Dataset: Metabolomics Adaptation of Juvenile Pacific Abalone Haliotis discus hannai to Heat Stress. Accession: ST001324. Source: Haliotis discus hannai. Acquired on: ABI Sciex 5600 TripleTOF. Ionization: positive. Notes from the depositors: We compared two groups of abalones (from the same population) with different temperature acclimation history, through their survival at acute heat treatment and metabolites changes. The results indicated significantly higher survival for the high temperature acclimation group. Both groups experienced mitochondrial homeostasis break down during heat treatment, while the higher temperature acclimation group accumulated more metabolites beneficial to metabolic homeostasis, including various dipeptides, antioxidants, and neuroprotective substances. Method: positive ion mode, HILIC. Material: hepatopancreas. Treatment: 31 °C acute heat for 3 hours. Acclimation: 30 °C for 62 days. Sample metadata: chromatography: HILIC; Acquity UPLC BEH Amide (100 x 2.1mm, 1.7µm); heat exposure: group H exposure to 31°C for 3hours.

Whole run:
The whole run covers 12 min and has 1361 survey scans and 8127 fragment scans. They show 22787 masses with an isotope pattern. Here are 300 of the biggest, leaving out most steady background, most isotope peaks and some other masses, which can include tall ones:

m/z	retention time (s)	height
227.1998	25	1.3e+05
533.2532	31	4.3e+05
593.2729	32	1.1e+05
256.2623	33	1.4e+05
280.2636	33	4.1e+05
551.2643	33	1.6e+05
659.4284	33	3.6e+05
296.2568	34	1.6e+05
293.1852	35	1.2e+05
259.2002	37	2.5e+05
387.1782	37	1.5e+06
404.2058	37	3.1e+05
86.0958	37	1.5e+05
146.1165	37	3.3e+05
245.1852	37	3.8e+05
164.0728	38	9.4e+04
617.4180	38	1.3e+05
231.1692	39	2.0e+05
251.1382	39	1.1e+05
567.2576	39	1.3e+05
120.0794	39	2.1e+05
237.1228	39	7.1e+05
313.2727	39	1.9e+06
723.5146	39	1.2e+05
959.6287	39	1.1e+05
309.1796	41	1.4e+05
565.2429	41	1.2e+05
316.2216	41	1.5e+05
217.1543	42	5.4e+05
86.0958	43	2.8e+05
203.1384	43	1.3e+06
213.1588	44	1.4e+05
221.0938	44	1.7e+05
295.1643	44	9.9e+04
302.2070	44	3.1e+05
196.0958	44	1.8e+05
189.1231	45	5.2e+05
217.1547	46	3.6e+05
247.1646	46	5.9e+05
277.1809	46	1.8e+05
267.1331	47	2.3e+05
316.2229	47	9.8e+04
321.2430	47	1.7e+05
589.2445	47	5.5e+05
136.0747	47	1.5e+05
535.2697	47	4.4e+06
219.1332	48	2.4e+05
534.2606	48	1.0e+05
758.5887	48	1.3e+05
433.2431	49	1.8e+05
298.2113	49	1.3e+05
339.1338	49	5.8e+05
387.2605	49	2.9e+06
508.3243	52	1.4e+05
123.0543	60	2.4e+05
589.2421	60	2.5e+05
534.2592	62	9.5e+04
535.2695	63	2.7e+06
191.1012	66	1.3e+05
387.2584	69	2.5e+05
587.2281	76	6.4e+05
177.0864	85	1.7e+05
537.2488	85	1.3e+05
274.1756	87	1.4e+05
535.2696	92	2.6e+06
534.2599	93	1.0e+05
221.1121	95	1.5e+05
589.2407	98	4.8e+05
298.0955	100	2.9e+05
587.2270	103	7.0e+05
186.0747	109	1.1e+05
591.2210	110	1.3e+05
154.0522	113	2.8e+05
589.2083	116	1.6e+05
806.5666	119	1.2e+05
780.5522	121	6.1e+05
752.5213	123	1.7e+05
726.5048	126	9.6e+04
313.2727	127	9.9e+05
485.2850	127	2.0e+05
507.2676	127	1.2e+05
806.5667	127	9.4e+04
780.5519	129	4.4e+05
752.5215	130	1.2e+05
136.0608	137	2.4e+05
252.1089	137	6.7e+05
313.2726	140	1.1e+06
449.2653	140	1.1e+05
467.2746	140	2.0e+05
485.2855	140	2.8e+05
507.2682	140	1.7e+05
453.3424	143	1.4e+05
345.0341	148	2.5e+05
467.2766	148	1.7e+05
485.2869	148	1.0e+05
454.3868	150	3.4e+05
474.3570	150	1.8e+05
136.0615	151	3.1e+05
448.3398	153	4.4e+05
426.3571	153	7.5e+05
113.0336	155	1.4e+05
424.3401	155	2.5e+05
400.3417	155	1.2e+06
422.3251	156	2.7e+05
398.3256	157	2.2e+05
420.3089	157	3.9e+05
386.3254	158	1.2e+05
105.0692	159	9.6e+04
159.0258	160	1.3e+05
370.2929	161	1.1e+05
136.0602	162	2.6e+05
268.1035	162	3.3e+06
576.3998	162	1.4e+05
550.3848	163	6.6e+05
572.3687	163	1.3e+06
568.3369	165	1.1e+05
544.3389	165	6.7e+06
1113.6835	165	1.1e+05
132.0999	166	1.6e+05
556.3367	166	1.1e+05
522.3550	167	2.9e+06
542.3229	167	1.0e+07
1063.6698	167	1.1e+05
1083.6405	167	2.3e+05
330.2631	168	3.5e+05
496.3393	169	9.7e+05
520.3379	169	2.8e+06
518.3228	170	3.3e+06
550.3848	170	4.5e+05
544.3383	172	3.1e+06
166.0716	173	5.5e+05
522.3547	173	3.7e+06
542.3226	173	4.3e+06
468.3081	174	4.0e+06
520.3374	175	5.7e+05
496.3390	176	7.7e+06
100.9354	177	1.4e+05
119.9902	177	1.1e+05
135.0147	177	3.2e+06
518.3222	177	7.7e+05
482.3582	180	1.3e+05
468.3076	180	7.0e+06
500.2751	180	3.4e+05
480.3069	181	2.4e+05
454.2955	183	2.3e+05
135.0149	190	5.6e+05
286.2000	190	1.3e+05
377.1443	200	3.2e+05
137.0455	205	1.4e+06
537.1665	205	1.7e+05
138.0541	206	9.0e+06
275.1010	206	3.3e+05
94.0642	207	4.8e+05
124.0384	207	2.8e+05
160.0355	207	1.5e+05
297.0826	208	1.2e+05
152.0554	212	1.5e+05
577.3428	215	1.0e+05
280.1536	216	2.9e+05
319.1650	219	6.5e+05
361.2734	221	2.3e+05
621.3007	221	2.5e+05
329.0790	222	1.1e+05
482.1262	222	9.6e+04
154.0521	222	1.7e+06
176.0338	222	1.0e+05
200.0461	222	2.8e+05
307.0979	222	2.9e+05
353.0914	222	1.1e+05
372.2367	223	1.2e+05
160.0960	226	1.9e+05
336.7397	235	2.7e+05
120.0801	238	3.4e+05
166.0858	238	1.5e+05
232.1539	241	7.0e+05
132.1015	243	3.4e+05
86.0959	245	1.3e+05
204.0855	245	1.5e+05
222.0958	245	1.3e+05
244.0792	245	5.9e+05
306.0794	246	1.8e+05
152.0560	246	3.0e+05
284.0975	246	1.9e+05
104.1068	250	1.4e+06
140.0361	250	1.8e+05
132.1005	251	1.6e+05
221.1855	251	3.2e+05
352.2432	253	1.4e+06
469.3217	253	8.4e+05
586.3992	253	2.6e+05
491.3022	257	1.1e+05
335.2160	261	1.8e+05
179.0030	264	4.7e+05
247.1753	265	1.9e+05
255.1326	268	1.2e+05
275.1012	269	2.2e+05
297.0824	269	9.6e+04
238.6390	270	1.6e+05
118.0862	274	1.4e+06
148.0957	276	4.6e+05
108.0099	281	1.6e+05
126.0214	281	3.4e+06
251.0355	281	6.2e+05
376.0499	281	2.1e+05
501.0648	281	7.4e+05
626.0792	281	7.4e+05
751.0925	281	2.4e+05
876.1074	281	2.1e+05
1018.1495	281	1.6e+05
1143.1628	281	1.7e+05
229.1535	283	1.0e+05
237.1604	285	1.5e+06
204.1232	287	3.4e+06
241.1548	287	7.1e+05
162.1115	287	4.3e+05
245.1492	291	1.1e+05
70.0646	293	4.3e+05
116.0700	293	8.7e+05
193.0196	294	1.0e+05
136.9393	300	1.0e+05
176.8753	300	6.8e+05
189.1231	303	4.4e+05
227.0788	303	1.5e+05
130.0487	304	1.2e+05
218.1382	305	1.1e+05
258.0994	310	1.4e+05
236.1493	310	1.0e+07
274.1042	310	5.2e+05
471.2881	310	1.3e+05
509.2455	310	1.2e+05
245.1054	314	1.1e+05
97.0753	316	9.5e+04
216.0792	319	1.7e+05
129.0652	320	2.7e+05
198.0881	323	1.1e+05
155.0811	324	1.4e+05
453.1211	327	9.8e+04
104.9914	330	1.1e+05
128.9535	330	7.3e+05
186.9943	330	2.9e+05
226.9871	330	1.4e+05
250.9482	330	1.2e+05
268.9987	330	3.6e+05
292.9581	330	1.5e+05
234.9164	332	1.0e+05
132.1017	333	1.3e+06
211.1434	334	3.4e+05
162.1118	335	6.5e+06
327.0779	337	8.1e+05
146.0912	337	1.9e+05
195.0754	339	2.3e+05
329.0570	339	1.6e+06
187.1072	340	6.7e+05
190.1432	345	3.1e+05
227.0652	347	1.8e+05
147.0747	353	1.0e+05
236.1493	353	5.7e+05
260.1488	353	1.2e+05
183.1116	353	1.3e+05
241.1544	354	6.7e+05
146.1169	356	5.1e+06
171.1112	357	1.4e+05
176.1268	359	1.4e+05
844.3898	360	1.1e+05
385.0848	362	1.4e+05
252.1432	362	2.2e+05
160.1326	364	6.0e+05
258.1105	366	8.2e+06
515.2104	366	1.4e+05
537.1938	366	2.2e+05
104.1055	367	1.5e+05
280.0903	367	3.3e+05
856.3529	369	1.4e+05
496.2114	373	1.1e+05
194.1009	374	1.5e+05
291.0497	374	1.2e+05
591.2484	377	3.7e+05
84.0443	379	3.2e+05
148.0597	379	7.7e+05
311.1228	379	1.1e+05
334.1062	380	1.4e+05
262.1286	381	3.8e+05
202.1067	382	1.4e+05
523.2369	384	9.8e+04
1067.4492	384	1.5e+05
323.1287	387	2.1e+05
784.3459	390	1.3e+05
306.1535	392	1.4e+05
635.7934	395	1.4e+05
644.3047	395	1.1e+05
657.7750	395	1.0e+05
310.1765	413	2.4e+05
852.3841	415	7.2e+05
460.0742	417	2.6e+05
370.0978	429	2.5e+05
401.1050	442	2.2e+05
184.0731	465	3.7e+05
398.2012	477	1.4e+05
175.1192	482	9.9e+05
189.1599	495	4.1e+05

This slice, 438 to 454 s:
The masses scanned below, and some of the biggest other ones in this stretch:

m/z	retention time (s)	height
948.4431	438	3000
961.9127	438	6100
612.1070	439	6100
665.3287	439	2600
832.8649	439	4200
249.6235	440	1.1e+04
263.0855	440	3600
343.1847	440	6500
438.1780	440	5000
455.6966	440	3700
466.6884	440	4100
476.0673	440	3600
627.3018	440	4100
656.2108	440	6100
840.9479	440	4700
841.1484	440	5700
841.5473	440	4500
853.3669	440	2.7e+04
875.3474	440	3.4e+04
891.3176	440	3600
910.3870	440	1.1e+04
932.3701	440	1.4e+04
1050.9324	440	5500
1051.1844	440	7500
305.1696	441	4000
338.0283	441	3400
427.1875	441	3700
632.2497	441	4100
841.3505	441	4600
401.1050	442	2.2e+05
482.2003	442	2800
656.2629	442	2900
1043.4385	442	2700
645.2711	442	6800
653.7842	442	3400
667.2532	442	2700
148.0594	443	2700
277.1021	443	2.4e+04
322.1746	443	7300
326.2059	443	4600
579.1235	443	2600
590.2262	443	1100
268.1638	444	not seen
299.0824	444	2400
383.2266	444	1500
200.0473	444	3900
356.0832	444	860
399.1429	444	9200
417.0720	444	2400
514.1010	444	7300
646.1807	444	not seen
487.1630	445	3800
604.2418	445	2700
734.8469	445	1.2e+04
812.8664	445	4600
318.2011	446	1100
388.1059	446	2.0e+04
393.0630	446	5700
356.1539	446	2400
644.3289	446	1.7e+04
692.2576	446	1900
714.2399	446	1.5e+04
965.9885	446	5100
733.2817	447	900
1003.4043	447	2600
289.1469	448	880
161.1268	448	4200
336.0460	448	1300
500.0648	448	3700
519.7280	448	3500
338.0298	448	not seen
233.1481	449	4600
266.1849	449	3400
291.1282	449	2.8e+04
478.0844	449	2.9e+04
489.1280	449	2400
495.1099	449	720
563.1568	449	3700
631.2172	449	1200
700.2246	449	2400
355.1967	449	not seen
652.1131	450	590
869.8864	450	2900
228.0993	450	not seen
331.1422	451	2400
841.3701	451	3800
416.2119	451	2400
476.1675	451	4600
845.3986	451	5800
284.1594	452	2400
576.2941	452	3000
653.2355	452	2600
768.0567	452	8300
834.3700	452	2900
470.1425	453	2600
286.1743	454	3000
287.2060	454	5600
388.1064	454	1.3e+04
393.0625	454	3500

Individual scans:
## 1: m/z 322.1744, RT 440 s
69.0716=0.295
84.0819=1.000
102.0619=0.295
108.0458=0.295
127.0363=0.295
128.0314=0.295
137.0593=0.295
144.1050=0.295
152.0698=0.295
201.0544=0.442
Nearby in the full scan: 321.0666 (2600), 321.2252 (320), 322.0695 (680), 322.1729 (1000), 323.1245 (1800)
Ion formula probably C14H25N3NaO4+. The call may need more than this one scan.
Peak assignments: 69.0716 = C5H9+; 84.0819 = C5H10N+; 108.0458 = C6H6NO+; 128.0314 = C3H7NNaO3+; 152.0698 = C6H11NNaO2+
Structure candidates for C14H25N3O4 [M+Na]+, most likely first: Leu-Ala-Pro, CC(C)CC(N)C(=O)NC(C)C(=O)N1CCCC1C(=O)O: 0.12; Ile-Ala-Pro, CCC(C)C(N)C(=O)NC(C)C(=O)N1CCCC1C(=O)O: 0.05; none of these: 0.83

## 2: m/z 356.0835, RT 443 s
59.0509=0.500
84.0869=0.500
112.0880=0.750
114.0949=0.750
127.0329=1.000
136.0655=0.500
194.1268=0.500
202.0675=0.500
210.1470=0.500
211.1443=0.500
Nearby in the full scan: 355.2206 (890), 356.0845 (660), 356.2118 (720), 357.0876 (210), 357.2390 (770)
By mass alone: 59.0509 C3H7O+. No formula scored well. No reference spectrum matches. The spectrum may be mixed.

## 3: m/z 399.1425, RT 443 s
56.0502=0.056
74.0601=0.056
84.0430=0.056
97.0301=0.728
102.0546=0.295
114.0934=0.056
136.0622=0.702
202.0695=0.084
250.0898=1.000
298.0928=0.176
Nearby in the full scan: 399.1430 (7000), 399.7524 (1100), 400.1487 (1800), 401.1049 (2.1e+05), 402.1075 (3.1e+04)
Ion formula C15H23N6O5S+; adduct and structure open.
Peak assignments: 56.0502 = C3H6N+; 74.0601 = C3H8NO+; 97.0301 = C5H5O2+; 114.0934 = C6H12NO+; 202.0695 = C12H12NS+

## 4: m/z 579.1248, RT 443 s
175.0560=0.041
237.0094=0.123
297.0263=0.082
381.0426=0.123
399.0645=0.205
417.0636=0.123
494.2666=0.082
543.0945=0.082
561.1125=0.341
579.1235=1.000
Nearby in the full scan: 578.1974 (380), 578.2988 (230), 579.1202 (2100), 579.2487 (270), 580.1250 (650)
Losses from the precursor: C6H12O6 to 399.0645. Tentative formulas, best first: C30H28O8PS+, score 0.11. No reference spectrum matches.

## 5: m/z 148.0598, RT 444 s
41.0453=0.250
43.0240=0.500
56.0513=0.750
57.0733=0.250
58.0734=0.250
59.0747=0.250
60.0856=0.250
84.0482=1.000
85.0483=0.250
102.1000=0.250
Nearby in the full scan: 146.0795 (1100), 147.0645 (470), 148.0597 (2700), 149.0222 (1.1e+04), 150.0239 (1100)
Ion formula probably C5H10NO4+. Some main peaks are unassigned, so the spectrum may be mixed.

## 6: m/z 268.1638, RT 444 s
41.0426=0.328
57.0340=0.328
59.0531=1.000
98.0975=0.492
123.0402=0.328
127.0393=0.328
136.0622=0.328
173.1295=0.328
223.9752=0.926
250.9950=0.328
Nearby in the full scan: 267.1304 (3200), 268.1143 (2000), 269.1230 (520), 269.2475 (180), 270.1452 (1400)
By mass alone: 98.0975 C6H12N+, 57.0340 C3H5O+. No formula scored well. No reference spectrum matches.

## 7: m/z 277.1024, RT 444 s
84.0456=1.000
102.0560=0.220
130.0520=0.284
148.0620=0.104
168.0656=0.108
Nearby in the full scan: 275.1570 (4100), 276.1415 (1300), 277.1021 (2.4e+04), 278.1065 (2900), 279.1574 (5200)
[M+H]+ of C10H16N2O7. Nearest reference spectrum .gamma.-Glutamyl-L-glutamic Acid, NC(CCC(=O)NC(CCC(=O)O)C(=O)O)C(=O)O; the fit is partial, so an isomer is as likely.
Peak assignments: 84.0456 = C4H6NO+; 102.0560 = C4H8NO2+; 130.0520 = C5H8NO3+; 148.0620 = C5H10NO4+; 168.0656 = C8H10NO3+

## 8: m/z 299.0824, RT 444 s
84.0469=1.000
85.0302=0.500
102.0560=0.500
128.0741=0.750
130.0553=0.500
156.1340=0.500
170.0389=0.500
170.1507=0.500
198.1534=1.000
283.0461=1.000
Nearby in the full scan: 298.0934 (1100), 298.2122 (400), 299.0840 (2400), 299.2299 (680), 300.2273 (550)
Ion formula C10H16N2NaO7+; adduct and structure open. This ion alone may not settle the call. Some main peaks are unassigned, so the spectrum may be mixed.

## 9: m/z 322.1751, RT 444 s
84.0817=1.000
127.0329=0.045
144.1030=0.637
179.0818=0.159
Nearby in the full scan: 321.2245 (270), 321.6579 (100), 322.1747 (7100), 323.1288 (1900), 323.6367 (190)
By mass alone: 84.0817 C5H10N+. Often a marker: 84.0817 (lysine or pipecolate immonium); isomers are possible. Tentative formulas, best first: C16H24N3O4+, score 0.24. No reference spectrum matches.

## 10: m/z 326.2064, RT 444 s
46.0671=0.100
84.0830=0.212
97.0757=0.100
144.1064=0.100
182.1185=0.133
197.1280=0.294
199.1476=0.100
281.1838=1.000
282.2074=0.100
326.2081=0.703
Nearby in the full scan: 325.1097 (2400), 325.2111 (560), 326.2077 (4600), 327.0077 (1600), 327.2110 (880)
Ion formula probably C16H28N3O4+. The call may need more than this one scan.

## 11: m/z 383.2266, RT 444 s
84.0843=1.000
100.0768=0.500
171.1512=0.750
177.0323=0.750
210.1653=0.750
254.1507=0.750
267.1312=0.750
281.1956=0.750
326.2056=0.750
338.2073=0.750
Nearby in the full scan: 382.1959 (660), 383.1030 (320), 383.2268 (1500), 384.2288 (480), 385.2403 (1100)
Losses from the precursor: CH3NO to 338.2073. No formula scored well. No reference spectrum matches.

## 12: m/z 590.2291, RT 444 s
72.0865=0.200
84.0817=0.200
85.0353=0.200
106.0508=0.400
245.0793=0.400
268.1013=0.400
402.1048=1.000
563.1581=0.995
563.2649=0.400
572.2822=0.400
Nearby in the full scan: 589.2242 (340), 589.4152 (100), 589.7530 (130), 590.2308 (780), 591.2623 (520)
By mass alone: 106.0508 C3H8NO3+, 84.0817 C5H10N+. Often a marker: 84.0817 (lysine or pipecolate immonium); isomers are possible. No formula scored well. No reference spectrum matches.

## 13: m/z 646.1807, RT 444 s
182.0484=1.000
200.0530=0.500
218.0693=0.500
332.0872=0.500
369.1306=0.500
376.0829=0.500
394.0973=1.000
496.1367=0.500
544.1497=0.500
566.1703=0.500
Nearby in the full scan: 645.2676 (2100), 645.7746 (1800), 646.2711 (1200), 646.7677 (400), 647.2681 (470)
No formula scored well. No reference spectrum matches.

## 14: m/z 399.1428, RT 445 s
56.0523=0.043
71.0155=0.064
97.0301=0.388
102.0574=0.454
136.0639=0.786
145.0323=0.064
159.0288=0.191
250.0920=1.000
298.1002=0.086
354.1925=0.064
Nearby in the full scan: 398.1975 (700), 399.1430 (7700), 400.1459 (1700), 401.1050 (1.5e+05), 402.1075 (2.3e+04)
Ion formula C15H23N6O5S+; adduct and structure open.
Peak assignments: 97.0301 = C5H5O2+; 136.0639 = C5H6N5+; 145.0323 = C6H9O2S+; 298.1002 = C11H16N5O3S+

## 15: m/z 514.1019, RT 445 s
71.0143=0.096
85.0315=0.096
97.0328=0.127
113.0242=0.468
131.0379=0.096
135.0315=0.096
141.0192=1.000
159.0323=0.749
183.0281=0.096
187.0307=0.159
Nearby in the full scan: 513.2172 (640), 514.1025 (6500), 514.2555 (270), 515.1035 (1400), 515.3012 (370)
By mass alone: 113.0242 C5H5O3+, 71.0143 C3H3O2+. No formula scored well. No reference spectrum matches.

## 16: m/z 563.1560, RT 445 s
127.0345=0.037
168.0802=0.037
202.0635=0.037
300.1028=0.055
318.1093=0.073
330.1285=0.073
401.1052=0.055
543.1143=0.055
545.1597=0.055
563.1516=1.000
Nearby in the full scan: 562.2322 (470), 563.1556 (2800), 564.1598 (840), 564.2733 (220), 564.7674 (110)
Losses from the precursor: C6H10O5 to 401.1052. No formula scored well. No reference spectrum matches.

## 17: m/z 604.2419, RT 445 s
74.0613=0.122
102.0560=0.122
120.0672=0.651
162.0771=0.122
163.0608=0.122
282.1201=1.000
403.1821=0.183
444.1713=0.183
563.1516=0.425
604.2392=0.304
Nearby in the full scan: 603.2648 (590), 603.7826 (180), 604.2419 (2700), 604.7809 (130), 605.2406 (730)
By mass alone: 102.0560 C4H8NO2+, 74.0613 C3H8NO+. No formula scored well. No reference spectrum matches.

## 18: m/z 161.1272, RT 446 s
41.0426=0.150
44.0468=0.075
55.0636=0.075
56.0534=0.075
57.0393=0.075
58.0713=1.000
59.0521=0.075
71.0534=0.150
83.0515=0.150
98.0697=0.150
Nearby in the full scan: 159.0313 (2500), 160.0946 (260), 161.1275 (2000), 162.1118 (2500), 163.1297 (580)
No formula scored well. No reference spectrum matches.

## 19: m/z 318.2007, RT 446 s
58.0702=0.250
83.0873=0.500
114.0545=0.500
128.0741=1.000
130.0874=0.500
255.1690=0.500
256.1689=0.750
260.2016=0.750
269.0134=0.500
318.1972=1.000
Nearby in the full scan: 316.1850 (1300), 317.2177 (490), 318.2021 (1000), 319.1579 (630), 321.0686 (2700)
By mass alone: 83.0873 C6H11+. No formula scored well. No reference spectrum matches.

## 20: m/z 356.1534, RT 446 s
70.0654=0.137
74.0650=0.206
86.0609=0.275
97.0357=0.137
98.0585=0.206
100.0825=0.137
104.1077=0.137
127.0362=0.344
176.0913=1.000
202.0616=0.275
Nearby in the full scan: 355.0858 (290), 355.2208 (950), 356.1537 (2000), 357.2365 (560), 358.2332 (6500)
Losses from the precursor: C6H12O6 to 176.0913. By mass alone: 104.1077 C5H14NO+, 86.0609 C4H8NO+, 70.0654 C4H8N+. No formula scored well. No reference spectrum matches.

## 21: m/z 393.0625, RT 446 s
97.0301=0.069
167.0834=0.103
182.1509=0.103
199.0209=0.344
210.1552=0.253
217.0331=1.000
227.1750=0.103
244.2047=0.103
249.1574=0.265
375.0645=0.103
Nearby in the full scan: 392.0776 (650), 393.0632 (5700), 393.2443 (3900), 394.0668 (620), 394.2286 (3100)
Tentatively Digalacturonate, O=C(O)C1OC(OC2C(C(=O)O)OC(O)C(O)C2O)C(O)C(O)C1O or a related isomer (C12H18O13, [M+Na]+).

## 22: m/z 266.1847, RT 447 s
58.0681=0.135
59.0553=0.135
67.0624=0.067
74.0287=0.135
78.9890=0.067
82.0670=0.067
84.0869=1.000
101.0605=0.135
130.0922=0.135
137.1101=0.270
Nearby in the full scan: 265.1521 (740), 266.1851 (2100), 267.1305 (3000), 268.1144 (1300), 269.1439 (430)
By mass alone: 82.0670 C5H8N+. No formula scored well. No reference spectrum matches.

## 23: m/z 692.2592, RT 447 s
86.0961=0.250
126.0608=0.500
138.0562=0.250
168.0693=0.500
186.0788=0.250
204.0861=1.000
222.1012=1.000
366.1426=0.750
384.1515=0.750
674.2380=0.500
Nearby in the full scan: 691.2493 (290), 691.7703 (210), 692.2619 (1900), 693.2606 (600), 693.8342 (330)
Tentatively CC(=O)NC1C(O)OC(CO)C(O)C1OC1OC(CO)C(O)C(O)C1OC1OC(C)C(O)C(O)C1OC1OC(CO)C(O)C(O)C1O or a related isomer (C26H45NO20, [M+H]+).
Peak assignments: 86.0961 = C5H12N+; 138.0562 = C7H8NO2+; 186.0788 = C8H12NO4+; 222.1012 = C8H16NO6+; 366.1426 = C14H24NO10+; 384.1515 = C14H26NO11+
Structure candidates for C26H45NO20 [M+H]+, most likely first: CC(=O)NC1C(O)OC(CO)C(O)C1OC1OC(CO)C(O)C(O)C1OC1OC(C)C(O)C(O)C1OC1OC(CO)C(O)C(O)C1O: 0.07; alpha-Galp-(1->3)-[alpha-Fucp-(1->2)]-Galp-(1->3)-GalpNAc, CC(=O)NC1C(O)OC(CO)C(O)C1OC1OC(CO)C(O)C(OC2OC(CO)C(O)C(O)C2O)C1OC1OC(C)C(O)C(O)C1O: 0.05; none of these: 0.88

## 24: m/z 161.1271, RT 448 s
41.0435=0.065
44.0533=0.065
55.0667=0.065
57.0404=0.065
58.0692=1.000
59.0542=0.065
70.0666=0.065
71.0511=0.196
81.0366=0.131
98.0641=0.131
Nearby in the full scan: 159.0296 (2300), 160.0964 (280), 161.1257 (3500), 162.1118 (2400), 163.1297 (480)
No formula scored well. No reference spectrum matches.

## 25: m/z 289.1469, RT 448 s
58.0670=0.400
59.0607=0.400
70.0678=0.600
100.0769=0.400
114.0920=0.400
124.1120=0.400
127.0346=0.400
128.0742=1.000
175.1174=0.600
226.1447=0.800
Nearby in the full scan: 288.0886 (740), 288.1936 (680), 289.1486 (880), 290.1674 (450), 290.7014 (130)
By mass alone: 59.0607 C2H7N2+, 58.0670 C3H8N+. No formula scored well. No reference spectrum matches.

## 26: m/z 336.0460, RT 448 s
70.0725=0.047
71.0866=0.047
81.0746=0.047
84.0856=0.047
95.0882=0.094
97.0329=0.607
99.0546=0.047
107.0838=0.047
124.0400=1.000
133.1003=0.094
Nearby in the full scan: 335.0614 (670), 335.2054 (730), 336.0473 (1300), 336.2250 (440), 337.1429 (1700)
[M+H]+ of C11H14NO9P; best candidate, uncertain: nicotinate mononucleotide, O=C([O-])c1ccc[n+](C2OC(COP(=O)(O)O)C(O)C2O)c1.
Peak assignments: 71.0866 = C5H11+; 124.0400 = C6H6NO2+
Structure candidates for C11H14NO9P [M+H]+, most likely first: nicotinate mononucleotide, O=C([O-])c1ccc[n+](C2OC(COP(=O)(O)O)C(O)C2O)c1: 0.58; O=C(OC1OC(COP(=O)(O)O)C(O)C1O)c1cccnc1: 0.12; none of these: 0.30

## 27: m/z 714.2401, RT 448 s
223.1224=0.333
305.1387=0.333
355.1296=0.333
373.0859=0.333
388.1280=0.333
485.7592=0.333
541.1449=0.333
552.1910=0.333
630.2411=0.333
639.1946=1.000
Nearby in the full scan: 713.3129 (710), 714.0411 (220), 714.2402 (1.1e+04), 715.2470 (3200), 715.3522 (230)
Comes out with scan 23, and the two masses fit one molecule, C26H45NO20, as [M+H]+ there and [M+Na]+ here. So this ion is probably C26H45NNaO20+.

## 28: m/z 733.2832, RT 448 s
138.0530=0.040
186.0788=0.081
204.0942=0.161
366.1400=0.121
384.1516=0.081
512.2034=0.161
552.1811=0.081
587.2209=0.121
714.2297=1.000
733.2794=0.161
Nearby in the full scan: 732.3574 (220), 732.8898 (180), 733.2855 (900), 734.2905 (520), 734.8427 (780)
Ion formula probably C28H49N2O20+. This ion alone may not settle the call. Some main peaks are unassigned, so the spectrum may be mixed.

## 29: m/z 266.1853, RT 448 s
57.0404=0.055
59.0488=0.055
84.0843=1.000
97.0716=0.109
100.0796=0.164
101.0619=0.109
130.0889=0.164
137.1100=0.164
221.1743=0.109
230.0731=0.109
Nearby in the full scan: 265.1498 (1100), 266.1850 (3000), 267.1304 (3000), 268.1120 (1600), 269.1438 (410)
Ion formula probably C14H24N3O2+. The call may need more than this one scan. Some main peaks are unassigned, so the spectrum may be mixed.

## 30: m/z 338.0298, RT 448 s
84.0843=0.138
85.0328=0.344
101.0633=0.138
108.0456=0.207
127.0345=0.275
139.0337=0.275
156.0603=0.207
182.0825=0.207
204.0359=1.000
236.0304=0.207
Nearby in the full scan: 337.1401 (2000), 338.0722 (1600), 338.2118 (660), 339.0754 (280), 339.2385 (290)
No formula scored well. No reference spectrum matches.

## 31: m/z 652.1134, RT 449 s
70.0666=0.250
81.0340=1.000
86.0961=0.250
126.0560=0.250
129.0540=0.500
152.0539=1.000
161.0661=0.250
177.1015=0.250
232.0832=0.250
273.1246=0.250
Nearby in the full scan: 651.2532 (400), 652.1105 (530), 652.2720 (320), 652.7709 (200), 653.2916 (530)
Ion formula probably C20H28N7O14P2+. The spectrum may be mixed.

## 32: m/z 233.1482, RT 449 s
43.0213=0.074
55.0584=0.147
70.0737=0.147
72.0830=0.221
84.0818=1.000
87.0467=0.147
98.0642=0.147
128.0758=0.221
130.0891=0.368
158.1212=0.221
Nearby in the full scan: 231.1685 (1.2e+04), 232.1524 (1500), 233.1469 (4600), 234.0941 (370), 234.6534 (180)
Ion formula probably C10H21N2O4+. Some main peaks are unassigned, so the spectrum may be mixed.

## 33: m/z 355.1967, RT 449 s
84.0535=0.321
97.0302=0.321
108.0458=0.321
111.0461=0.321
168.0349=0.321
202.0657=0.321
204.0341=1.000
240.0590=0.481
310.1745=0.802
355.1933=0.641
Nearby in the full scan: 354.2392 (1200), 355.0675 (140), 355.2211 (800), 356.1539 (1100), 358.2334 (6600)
By mass alone: 111.0461 C6H7O2+. No formula scored well. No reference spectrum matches.

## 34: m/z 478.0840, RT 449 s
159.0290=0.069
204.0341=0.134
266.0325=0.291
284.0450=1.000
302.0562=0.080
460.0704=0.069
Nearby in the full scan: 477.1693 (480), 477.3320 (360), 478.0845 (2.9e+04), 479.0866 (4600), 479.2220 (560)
Ion formula probably C14H24NO15S+.
Peak assignments: 204.0341 = C7H10NO4S+; 302.0562 = C8H16NO9S+
Structure candidates for C14H23NO15S [M+H]+, most likely first: chondroitin 4'-sulfate, CC(=O)NC1C(O)OC(CO)C(OS(=O)(=O)O)C1OC1OC(C(=O)O)C(O)C(O)C1O: 0.21; dermatan 6'-sulfate, CC(=O)NC1C(O)OC(COS(=O)(=O)O)C(O)C1OC1OC(C(=O)O)C(O)C(O)C1O: 0.04; none of these: 0.75

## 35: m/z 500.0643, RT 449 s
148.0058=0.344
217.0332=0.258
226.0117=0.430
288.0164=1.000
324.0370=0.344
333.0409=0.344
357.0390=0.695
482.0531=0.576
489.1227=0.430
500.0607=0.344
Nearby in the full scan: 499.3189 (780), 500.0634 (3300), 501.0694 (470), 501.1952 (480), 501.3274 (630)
Appears at about the same time as scan 34, and the two masses fit one molecule, C14H23NO15S, as [M+H]+ there and [M+Na]+ here. Without that clue: Losses from the precursor: C6H8O6 to 324.0370. No formula scored well. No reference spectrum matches.

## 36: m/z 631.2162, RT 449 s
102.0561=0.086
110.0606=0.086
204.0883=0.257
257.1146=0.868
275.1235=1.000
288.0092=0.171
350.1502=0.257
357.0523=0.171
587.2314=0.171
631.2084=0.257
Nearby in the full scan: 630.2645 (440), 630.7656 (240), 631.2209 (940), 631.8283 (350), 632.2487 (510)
Losses from the precursor: CO2 to 587.2314. By mass alone: 102.0561 C4H8NO2+. Tentative formulas, best first: C23H39N2O18+, score 0.14. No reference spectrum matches.

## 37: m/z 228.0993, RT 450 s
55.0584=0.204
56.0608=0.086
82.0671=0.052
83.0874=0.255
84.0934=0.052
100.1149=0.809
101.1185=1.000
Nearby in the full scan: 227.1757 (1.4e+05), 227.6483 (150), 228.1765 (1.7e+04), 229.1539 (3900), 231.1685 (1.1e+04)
By mass alone: 83.0874 C6H11+, 82.0671 C5H8N+. No formula scored well. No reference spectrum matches.

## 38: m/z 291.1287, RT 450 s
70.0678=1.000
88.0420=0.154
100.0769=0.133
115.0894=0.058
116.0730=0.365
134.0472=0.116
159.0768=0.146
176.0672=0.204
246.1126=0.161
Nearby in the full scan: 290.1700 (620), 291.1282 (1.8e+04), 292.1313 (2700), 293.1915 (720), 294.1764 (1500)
Ion formula C10H19N4O6+; adduct and structure open. Some main peaks are unassigned, so the spectrum may be mixed.

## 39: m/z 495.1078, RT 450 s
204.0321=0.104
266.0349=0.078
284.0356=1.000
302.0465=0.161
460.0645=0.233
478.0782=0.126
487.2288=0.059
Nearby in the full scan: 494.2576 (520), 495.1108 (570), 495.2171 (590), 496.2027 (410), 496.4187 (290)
Comes out with scan 34, and together they fit one molecule, C14H23NO15S, as [M+H]+ there and [M+NH4]+ here. Without that clue: Tentative formulas, best first: C17H23N2O15+, score 0.42; C14H27N2O15S+, score 0.19. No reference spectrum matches. The spectrum may be mixed.

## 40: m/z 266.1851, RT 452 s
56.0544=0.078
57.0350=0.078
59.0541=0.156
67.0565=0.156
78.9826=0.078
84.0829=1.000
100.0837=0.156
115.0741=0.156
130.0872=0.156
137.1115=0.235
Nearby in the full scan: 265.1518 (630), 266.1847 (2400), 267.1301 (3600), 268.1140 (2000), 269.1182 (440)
By mass alone: 84.0829 C5H10N+, 57.0350 C3H5O+. Often a marker: 84.0829 (lysine or pipecolate immonium); isomers are possible. Tentative formulas, best first: C12H29NO3P+, score 0.09. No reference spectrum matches.

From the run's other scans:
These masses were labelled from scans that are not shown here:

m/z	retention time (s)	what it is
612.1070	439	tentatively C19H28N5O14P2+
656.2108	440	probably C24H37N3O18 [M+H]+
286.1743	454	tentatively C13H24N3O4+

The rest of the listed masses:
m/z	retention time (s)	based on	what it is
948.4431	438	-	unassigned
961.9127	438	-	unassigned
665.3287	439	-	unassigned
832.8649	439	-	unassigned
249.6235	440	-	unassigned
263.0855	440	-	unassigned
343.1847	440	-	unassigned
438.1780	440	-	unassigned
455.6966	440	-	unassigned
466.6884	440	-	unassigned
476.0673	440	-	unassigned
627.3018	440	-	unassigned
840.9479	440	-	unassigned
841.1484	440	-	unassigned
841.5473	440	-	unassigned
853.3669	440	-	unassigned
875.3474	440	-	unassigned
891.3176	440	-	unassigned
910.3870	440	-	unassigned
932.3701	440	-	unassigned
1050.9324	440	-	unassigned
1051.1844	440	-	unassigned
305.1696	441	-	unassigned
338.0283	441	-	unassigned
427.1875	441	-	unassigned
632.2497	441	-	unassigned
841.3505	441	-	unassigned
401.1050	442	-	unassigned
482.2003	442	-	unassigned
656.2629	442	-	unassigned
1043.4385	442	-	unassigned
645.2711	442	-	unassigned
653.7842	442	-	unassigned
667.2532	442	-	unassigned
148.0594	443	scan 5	tentatively C5H10NO4+ (the spectrum may be mixed)
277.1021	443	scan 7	tentatively .gamma.-Glutamyl-L-glutamic Acid or an isomer, C10H16N2O7 [M+H]+
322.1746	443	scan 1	tentatively C14H25N3NaO4+
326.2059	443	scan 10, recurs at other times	tentatively C16H28N3O4+ (perhaps background, or a peak's tail)
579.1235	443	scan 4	unassigned
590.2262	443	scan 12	unassigned
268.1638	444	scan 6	unassigned
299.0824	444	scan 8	probably C10H16N2NaO7+ (the spectrum may be mixed)
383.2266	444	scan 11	unassigned
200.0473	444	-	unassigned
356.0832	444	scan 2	unassigned
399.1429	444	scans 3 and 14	C15H23N6O5S+
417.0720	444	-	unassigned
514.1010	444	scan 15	unassigned
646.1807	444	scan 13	unassigned
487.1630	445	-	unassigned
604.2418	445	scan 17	unassigned
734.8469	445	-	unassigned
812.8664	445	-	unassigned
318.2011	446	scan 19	unassigned
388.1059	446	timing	probably [M+NH4]+ of the molecule that gives 393.0630 (tentatively Digalacturonate or an isomer)
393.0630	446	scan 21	tentatively Digalacturonate or an isomer, C12H18O13 [M+Na]+
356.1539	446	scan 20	unassigned
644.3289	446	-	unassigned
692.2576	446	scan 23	tentatively CC(=O)NC1C(O)OC(CO)C(O)C1OC1OC(CO)C(O)C(O)C1OC1OC(C)C(O)C(O)C1OC1OC(CO)C(O)C(O)C1O or an isomer, C26H45NO20 [M+H]+
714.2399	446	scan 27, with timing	probably [M+Na]+ of the molecule that gives 692.2576 (C26H45NO20)
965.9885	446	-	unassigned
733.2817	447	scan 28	tentatively C28H49N2O20+ (the spectrum may be mixed)
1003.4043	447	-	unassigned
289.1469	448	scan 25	unassigned
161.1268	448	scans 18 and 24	unassigned
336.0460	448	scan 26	tentatively nicotinate mononucleotide, C11H14NO9P [M+H]+
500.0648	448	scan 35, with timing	probably [M+Na]+ of the molecule that gives 478.0844 (tentatively C14H23NO15S)
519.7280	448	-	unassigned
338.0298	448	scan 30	unassigned
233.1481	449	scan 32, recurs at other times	tentatively C10H21N2O4+ (the spectrum may be mixed) (perhaps background, or a peak's tail)
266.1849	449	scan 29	tentatively C14H24N3O2+ (the spectrum may be mixed)
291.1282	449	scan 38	probably C10H19N4O6+ (the spectrum may be mixed)
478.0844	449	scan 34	tentatively C14H24NO15S+, which with 500.0648 and 495.1099 fits [M+H]+ of C14H23NO15S
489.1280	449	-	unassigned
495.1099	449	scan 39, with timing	probably [M+NH4]+ of the molecule that gives 478.0844 (tentatively C14H23NO15S)
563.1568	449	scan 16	unassigned
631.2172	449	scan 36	unassigned
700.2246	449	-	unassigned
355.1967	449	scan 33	unassigned
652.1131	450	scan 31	tentatively C20H28N7O14P2+ (the spectrum may be mixed)
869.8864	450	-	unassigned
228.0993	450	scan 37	unassigned
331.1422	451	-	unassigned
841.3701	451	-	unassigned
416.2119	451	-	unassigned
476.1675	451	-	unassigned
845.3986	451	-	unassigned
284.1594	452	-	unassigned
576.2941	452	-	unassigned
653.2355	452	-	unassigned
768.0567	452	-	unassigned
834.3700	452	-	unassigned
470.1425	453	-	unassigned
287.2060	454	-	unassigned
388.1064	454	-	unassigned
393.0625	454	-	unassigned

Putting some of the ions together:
- At 446 s, 2 masses probably come from one molecule, tentatively Digalacturonate or an isomer (C12H18O13): 393.0630 [M+Na]+ and 388.1059 [M+NH4]+.
- At 446 s, 2 masses probably come from one molecule, tentatively CC(=O)NC1C(O)OC(CO)C(O)C1OC1OC(CO)C(O)C(O)C1OC1OC(C)C(O)C(O)C1OC1OC(CO)C(O)C(O)C1O or an isomer (C26H45NO20): 692.2576 [M+H]+ and 714.2399 [M+Na]+.
- At 449 s, 3 masses probably come from one molecule, C14H23NO15S: 478.0844 [M+H]+, 500.0648 [M+Na]+ and 495.1099 [M+NH4]+.